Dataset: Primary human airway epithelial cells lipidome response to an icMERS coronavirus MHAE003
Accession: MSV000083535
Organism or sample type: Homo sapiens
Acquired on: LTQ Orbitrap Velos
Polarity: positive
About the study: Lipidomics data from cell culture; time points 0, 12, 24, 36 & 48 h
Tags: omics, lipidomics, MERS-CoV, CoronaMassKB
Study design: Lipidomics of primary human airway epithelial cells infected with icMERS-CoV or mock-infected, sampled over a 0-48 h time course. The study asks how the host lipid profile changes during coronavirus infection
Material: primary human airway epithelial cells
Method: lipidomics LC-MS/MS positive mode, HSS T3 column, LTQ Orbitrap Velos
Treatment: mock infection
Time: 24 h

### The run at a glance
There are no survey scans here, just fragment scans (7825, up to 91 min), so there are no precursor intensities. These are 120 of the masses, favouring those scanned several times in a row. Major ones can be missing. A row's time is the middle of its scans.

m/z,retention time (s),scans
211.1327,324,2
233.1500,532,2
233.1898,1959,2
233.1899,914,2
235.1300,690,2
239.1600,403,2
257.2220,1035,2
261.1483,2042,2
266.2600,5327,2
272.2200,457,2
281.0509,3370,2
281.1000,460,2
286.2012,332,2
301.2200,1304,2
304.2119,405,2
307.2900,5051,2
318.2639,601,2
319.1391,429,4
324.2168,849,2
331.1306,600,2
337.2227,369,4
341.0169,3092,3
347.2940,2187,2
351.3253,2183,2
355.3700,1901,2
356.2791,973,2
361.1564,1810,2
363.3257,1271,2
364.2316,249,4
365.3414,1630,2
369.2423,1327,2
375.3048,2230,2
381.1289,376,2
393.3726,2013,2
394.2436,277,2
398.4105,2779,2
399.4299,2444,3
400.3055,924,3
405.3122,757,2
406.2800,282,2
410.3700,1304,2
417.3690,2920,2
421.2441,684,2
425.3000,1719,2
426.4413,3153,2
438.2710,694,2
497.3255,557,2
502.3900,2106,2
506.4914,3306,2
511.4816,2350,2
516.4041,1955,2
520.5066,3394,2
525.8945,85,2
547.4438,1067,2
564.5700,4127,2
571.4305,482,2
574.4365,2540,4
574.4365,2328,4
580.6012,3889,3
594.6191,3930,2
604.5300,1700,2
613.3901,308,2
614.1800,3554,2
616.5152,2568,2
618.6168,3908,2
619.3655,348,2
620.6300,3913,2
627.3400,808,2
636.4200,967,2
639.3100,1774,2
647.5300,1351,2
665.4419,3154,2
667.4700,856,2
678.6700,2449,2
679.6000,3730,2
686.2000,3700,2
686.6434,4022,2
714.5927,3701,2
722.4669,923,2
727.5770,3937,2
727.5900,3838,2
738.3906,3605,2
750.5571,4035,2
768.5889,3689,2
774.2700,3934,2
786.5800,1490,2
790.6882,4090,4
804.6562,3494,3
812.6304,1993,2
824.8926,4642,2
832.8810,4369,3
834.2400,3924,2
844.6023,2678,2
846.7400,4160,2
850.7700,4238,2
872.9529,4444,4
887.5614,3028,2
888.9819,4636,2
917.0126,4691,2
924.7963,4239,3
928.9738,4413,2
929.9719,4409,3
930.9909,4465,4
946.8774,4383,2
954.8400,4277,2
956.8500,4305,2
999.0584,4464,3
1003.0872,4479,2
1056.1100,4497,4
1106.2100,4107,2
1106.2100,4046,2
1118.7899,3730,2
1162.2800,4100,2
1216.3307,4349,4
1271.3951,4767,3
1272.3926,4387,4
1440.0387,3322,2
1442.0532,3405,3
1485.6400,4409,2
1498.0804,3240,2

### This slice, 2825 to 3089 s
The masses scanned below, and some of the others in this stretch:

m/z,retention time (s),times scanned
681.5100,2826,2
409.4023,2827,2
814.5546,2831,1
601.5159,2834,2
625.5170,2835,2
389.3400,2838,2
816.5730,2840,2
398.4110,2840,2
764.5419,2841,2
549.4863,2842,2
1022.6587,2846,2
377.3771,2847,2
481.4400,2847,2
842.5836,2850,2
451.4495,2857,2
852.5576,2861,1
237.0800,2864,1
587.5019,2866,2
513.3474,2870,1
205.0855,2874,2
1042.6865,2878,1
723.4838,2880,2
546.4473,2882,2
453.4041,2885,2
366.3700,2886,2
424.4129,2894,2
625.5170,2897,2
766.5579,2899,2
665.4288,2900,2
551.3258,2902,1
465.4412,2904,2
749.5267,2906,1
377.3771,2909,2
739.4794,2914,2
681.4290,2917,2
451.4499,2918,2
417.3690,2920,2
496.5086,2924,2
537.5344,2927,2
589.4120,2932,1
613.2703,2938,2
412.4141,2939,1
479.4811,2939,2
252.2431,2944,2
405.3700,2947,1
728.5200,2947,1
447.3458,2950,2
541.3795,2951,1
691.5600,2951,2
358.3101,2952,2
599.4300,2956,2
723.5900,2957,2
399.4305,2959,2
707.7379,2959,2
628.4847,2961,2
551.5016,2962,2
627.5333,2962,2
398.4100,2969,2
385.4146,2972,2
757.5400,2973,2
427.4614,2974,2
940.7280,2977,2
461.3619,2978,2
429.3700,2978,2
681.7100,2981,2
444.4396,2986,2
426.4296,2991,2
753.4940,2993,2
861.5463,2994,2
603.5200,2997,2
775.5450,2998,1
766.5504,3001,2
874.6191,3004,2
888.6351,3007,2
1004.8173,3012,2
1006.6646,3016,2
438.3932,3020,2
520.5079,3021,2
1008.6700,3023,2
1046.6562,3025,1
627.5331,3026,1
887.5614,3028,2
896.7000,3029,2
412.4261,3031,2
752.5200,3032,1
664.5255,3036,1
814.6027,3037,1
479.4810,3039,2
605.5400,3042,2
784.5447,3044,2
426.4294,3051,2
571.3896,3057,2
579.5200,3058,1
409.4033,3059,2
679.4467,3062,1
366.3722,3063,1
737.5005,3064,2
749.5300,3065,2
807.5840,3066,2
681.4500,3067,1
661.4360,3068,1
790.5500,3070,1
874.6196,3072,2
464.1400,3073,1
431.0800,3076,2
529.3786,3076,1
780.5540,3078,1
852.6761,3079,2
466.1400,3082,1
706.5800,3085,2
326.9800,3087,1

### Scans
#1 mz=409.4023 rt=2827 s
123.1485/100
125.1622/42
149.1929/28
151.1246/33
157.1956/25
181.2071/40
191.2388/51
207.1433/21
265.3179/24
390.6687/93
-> The ion is C27H53O2+. A better scan would help confirm this. Much of the strong signal is not assigned to this ion.

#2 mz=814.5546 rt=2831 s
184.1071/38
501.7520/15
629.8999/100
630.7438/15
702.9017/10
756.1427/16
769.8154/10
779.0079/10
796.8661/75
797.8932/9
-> Tentative composition C44H81NO10P+. This ion alone may not settle the call. Much of the strong signal is not assigned to this ion.

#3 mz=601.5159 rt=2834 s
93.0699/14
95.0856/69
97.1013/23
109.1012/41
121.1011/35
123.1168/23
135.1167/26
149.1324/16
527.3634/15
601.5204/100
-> C39H69O4+; most likely C39H70O5 as [M+H-H2O]+. No structure assigned. Confidence 0.90. Class: Glycerolipids.
Assigned peaks: 93.0699 C7H9+ | 95.0856 C7H11+ | 97.1013 C7H13+ | 109.1012 C8H13+ | 121.1011 C9H13+ | 123.1168 C9H15+ | 135.1167 C10H15+ | 149.1324 C11H17+ | 601.5204 precursor

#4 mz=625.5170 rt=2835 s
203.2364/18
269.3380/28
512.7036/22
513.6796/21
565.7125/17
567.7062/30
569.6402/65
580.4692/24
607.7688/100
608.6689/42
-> The ion is C41H69O4+. A better scan would help confirm this.

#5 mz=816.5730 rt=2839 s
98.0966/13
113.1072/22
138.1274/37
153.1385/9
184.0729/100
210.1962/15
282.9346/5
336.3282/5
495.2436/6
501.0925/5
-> Low-mass fragments fit 153.1385 C9H17N2+, 138.1274 C9H16N+, 113.1072 C6H13N2+, 98.0966 C6H12N+.

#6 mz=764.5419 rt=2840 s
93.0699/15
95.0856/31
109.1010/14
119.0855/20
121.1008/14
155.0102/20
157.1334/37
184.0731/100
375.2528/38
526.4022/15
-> Tentative composition C40H79NO10P+. A better scan would help confirm this. Confidence 0.72.
Assigned peaks: 93.0699 C7H9+ | 95.0856 C7H11+ | 109.1010 C8H13+ | 119.0855 C9H11+ | 121.1008 C9H13+ | 155.0102 C3H8O5P+ | 184.0731 C5H15NO4P+ | 375.2528 C23H35O4+ | 526.4022 C30H57NO4P+

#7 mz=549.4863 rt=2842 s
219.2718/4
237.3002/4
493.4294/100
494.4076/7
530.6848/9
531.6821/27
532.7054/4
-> The ion is C35H65O4+. A better scan would help confirm this.

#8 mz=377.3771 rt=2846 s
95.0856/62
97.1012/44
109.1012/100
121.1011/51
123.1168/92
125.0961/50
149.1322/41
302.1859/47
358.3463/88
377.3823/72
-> Tentative composition C26H49O+. Confidence 0.81.
Assigned peaks: 95.0856 C7H11+ | 97.1012 C7H13+ | 109.1012 C8H13+ | 121.1011 C9H13+ | 123.1168 C9H15+ | 125.0961 C8H13O+ | 149.1322 C11H17+

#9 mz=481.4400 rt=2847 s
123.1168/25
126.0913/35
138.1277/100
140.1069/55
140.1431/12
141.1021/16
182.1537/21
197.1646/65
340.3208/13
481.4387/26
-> Low-mass fragments fit 140.1431 C9H18N+, 138.1277 C9H16N+, 123.1168 C9H15+.

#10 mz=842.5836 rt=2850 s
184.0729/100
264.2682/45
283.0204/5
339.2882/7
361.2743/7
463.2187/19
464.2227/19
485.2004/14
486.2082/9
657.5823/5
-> Tentative composition C46H85NO10P+. A better scan would help confirm this. Confidence 0.64.
Assigned peaks: 184.0729 C5H15NO4P+ | 264.2682 C18H34N+ | 283.0204 C8H12O9P+ | 339.2882 C21H39O3+ | 361.2743 C23H37O3+ | 657.5823 C43H77O4+ (loss of C3H8NO6P)

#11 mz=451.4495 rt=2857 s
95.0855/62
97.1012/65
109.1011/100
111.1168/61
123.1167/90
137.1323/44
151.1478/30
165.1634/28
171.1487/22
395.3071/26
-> Low-mass fragments fit 165.1634 C12H21+, 151.1478 C11H19+, 137.1323 C10H17+, 123.1167 C9H15+, 111.1168 C8H15+, 109.1011 C8H13+, 97.1012 C7H13+, 95.0855 C7H11+.

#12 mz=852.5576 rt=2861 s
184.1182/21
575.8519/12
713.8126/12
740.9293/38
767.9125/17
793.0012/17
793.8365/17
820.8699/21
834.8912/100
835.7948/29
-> Tentative composition C43H83NO13P+. Much of the strong signal is not assigned to this ion.

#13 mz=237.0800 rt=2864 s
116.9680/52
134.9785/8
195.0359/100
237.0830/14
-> Reads as inorganic or metal-containing ion. Confidence 0.93.

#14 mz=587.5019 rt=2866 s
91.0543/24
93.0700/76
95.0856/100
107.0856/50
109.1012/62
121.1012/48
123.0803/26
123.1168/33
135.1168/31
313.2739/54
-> Tentative composition C38H67O4+.
Assigned peaks: 91.0543 C7H7+ | 93.0700 C7H9+ | 95.0856 C7H11+ | 107.0856 C8H11+ | 109.1012 C8H13+ | 121.1012 C9H13+ | 123.0803 C8H11O+ | 123.1168 C9H15+ | 135.1168 C10H15+ | 313.2739 C19H37O3+

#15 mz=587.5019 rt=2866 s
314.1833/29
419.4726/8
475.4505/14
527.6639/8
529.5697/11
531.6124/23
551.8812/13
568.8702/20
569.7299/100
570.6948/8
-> Tentative composition C38H67O4+. A better scan would help confirm this.

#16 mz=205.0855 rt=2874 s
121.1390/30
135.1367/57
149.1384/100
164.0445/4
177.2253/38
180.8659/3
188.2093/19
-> Tentative composition C12H13O3+. Much of the strong signal is not assigned to this ion.

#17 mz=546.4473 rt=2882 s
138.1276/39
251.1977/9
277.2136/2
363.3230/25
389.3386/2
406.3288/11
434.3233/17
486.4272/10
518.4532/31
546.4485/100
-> Neutral losses: CO to 518.4532, C2H4O2 to 486.4272. Low-mass fragments fit 138.1276 C9H16N+.

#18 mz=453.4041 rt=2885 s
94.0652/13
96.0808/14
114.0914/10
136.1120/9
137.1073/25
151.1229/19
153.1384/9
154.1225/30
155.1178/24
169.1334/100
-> C27H53N2O3+; most likely C27H52N2O3 as [M+H]+. No structure assigned. Confidence 0.80.
Assigned peaks: 94.0652 C6H8N+ | 96.0808 C6H10N+ | 114.0914 C6H12NO+ | 136.1120 C9H14N+ | 137.1073 C8H13N2+ | 151.1229 C9H15N2+ | 153.1384 C9H17N2+ | 154.1225 C9H16NO+ | 155.1178 C8H15N2O+ | 169.1334 C9H17N2O+

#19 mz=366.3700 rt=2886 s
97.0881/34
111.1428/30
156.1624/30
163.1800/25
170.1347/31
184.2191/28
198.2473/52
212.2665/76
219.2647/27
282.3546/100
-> The ion is C24H48NO+. A better scan would help confirm this. Much of the strong signal is not assigned to this ion.

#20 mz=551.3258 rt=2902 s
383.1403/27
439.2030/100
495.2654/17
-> [M+H]+ of C34H47O4P; a weak lead is bis(2,4-ditert-butylphenyl) phenyl phosphate, CC(C)(C)c1ccc(OP(=O)(Oc2ccccc2)Oc2ccc(C(C)(C)C)cc2C(C)(C)C)c(C(C)(C)C)c1 or something close to it. Confidence 0.52.
Assigned peaks: 383.1403 C22H24O4P+ (loss of C12H24) | 439.2030 C26H32O4P+ (loss of C8H16) | 495.2654 C30H40O4P+ (loss of C4H8)
Chance of each structure for C34H47O4P [M+H]+: bis(2,4-ditert-butylphenyl) phenyl phosphate, CC(C)(C)c1ccc(OP(=O)(Oc2ccccc2)Oc2ccc(C(C)(C)C)cc2C(C)(C)C)c(C(C)(C)C)c1: 0.34 | other: 0.66

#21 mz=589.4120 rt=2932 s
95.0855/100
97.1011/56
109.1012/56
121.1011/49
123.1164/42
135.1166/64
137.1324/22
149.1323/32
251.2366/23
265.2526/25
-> Low-mass fragments fit 149.1323 C11H17+, 137.1324 C10H17+, 135.1166 C10H15+, 123.1164 C9H15+, 121.1011 C9H13+, 109.1012 C8H13+, 97.1011 C7H13+, 95.0855 C7H11+. Tentative formulas, best first: C32H61O7S+ 0.15; C35H57O7+ 0.11.

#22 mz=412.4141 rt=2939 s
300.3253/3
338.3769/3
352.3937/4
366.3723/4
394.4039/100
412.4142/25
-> C26H54NO2+; most likely C26H53NO2 as [M+H]+. No structure assigned. Confidence 0.95.
Assigned peaks: 394.4039 C26H52NO+ (loss of H2O) | 412.4142 precursor

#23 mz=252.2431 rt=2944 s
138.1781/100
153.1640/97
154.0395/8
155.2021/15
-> The ion is C15H30N3+. A better scan would help confirm this. Much of the strong signal is not assigned to this ion.

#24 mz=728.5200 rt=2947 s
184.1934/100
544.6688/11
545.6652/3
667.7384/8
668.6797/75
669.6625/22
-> Tentative composition C40H75NO8P+. A better scan would help confirm this. Much of the strong signal is not assigned to this ion.

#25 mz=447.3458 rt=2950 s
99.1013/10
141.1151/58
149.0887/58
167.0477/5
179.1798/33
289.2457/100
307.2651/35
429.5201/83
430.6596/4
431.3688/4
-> Tentative composition C28H47O4+. Much of the strong signal is not assigned to this ion.

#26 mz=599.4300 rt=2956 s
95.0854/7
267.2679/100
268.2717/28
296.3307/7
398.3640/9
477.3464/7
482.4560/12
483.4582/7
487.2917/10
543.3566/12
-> Low-mass fragments fit 95.0854 C7H11+.

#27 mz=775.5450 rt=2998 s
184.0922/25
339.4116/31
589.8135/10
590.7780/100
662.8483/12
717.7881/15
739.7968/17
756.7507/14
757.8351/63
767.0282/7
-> Tentative composition C42H80O10P+. This ion alone may not settle the call. Much of the strong signal is not assigned to this ion.

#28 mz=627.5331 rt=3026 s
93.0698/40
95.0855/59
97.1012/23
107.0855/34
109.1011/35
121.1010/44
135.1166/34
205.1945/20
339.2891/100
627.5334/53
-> C41H71O4+; most likely C41H72O5 as [M+H-H2O]+. No structure assigned. Confidence 0.95.
Assigned peaks: 93.0698 C7H9+ | 95.0855 C7H11+ | 97.1012 C7H13+ | 107.0855 C8H11+ | 109.1011 C8H13+ | 121.1010 C9H13+ | 135.1166 C10H15+ | 205.1945 C15H25+ | 339.2891 C21H39O3+ | 627.5334 precursor

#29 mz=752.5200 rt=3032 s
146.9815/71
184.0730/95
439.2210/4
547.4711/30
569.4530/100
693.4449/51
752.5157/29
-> The ion is C40H76NNaO8P+. Confidence 0.99. Class: Glycerophospholipids.
Assigned peaks: 146.9815 C2H5NaO4P+ | 439.2210 C21H37NaO6P+ | 693.4449 C37H67NaO8P+ (loss of C3H9N) | 752.5157 precursor

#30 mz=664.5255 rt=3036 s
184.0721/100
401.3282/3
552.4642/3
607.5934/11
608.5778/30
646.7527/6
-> Level 3: PC O-28:0 | C36H74NO7P | [M+H]+. Sum composition; the individual chains are not resolved.
Assigned peaks: 184.0721 C5H15NO4P+

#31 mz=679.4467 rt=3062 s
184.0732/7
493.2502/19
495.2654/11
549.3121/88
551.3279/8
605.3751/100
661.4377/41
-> Neutral losses: H2O to 661.4377. Tentative formulas, best first: C42H64O5P+ 0.29.

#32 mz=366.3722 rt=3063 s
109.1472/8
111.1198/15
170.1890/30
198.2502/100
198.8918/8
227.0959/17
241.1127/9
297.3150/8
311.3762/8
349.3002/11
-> Tentative composition C24H48NO+. A better scan would help confirm this. Much of the strong signal is not assigned to this ion.

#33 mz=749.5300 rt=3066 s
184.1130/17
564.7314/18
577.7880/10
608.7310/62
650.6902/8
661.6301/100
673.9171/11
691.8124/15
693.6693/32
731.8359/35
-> Tentative composition C40H78O10P+. This ion alone may not settle the call. Much of the strong signal is not assigned to this ion.

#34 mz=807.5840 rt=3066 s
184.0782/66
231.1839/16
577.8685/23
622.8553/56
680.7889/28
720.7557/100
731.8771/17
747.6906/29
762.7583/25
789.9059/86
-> Tentative composition C42H84N2O10P+. Much of the strong signal is not assigned to this ion.

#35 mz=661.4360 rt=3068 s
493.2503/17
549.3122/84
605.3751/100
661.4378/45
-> Neutral losses: C4H8 to 605.3751. Tentative formulas, best first: C42H62O4P+ 0.32.

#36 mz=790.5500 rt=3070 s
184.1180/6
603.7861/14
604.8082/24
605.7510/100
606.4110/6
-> Tentative composition C42H79NO10P+. What was isolated is the M+2 isotope of that ion.

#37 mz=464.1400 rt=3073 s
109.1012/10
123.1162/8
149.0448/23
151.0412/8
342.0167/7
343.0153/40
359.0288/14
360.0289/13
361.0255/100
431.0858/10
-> Low-mass fragments fit 123.1162 C9H15+, 109.1012 C8H13+.

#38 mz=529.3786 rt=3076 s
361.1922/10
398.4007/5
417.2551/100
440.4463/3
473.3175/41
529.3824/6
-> C33H54O3P+; most likely C33H53O3P as [M+H]+. No structure assigned. Confidence 0.77.
Assigned peaks: 361.1922 C21H30O3P+ (loss of C12H24) | 417.2551 C25H38O3P+ (loss of C8H16) | 473.3175 C29H46O3P+ (loss of C4H8) | 529.3824 precursor

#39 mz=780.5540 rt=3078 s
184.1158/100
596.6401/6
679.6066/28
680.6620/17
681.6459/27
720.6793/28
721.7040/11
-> Tentative composition C44H79NO8P+. A better scan would help confirm this. Much of the strong signal is not assigned to this ion.

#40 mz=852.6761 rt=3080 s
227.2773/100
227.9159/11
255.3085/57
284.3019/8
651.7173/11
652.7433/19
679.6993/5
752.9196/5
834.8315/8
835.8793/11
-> The ion is C46H94NO12+. A better scan would help confirm this. Much of the strong signal is not assigned to this ion.

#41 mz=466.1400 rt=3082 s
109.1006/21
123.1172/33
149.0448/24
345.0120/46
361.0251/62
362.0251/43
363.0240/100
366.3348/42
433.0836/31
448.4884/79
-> Low-mass fragments fit 123.1172 C9H15+, 109.1006 C8H13+.

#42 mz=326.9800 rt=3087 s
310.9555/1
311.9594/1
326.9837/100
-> Reads as inorganic or metal-containing ion. A better scan would help confirm this. Confidence 0.76.

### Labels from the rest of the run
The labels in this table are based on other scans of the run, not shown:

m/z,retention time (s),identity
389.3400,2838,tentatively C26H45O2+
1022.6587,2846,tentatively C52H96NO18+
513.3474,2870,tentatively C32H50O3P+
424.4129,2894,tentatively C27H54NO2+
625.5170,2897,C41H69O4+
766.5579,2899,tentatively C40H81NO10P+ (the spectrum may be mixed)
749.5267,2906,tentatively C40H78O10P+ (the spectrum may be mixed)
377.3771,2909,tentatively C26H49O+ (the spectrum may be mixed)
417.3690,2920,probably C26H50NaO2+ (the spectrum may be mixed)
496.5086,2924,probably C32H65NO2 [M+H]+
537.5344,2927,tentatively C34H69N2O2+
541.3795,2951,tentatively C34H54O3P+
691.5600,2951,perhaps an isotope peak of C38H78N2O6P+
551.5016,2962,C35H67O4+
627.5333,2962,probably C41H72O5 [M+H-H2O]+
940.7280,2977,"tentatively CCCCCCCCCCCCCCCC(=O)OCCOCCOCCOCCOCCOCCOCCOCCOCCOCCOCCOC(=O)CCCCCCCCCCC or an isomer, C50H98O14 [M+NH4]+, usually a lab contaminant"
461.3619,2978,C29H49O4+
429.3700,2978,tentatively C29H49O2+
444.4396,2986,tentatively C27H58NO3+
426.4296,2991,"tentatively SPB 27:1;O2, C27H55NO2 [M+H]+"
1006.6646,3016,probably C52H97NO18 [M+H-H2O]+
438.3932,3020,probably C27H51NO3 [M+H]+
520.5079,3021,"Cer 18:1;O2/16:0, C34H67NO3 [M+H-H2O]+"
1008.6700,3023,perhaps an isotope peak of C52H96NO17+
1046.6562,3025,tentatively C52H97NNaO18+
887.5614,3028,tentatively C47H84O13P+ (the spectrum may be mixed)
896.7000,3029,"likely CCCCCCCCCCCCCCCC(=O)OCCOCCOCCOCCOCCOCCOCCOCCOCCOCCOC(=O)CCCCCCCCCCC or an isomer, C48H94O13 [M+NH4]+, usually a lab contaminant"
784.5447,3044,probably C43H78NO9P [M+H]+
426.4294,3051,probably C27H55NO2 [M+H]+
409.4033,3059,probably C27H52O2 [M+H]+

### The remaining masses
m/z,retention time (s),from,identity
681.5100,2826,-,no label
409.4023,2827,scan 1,probably C27H53O2+ (the spectrum may be mixed)
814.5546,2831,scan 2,tentatively C44H81NO10P+ (the spectrum may be mixed)
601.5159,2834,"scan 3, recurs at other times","probably C39H70O5 [M+H-H2O]+ (perhaps background, or a peak's tail)"
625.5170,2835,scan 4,probably C41H69O4+
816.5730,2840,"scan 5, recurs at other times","no label (perhaps background, or a peak's tail)"
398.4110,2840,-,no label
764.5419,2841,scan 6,tentatively C40H79NO10P+
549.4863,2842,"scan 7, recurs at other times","probably C35H65O4+ (perhaps background, or a peak's tail)"
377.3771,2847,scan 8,tentatively C26H49O+
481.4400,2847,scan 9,no label
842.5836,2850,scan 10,tentatively C46H85NO10P+
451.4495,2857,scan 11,no label
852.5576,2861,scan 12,tentatively C43H83NO13P+ (the spectrum may be mixed)
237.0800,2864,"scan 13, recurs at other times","probably an inorganic or metal-containing ion (perhaps background, or a peak's tail)"
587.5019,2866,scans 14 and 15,tentatively C38H67O4+
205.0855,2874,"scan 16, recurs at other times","tentatively C12H13O3+ (the spectrum may be mixed) (perhaps background, or a peak's tail)"
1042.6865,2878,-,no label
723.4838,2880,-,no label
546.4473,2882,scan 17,no label
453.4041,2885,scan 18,probably C27H52N2O3 [M+H]+
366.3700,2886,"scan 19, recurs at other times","probably C24H48NO+ (the spectrum may be mixed) (perhaps background, or a peak's tail)"
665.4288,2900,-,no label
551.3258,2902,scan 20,"tentatively bis(2,4-ditert-butylphenyl) phenyl phosphate or an isomer, C34H47O4P [M+H]+, usually a lab contaminant"
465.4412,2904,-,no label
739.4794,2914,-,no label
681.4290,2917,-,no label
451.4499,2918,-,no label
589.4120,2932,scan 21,no label
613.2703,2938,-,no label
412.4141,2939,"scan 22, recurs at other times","probably C26H53NO2 [M+H]+ (perhaps background, or a peak's tail)"
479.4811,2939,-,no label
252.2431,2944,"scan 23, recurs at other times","probably C15H30N3+ (the spectrum may be mixed) (perhaps background, or a peak's tail)"
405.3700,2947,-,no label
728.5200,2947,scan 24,tentatively C40H75NO8P+ (the spectrum may be mixed)
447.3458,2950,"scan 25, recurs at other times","tentatively C28H47O4+ (the spectrum may be mixed) (perhaps background, or a peak's tail)"
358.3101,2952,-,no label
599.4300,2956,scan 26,no label
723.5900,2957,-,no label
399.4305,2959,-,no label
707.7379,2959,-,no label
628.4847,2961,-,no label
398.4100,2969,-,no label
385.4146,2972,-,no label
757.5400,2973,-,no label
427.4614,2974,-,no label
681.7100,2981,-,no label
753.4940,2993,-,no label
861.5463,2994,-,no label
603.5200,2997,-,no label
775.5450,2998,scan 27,tentatively C42H80O10P+ (the spectrum may be mixed)
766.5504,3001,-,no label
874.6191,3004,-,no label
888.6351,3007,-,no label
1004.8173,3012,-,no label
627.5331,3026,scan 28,probably C41H72O5 [M+H-H2O]+
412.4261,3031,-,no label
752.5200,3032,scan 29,C40H76NNaO8P+
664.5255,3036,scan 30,"PC O-28:0, C36H74NO7P [M+H]+"
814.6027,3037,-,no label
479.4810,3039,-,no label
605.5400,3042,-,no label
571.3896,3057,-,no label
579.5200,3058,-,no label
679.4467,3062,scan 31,no label
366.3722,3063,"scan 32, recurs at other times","tentatively C24H48NO+ (the spectrum may be mixed) (perhaps background, or a peak's tail)"
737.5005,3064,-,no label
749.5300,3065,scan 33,tentatively C40H78O10P+ (the spectrum may be mixed)
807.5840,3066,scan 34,tentatively C42H84N2O10P+ (the spectrum may be mixed)
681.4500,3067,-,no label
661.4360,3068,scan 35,no label
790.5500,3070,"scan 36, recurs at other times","perhaps an isotope peak of C42H79NO10P+ (perhaps background, or a peak's tail)"
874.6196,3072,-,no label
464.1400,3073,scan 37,no label
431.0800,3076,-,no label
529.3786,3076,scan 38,probably C33H53O3P [M+H]+
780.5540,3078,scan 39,tentatively C44H79NO8P+ (the spectrum may be mixed)
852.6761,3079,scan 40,probably C46H94NO12+ (the spectrum may be mixed)
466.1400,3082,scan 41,no label
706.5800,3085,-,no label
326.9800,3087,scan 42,probably an inorganic or metal-containing ion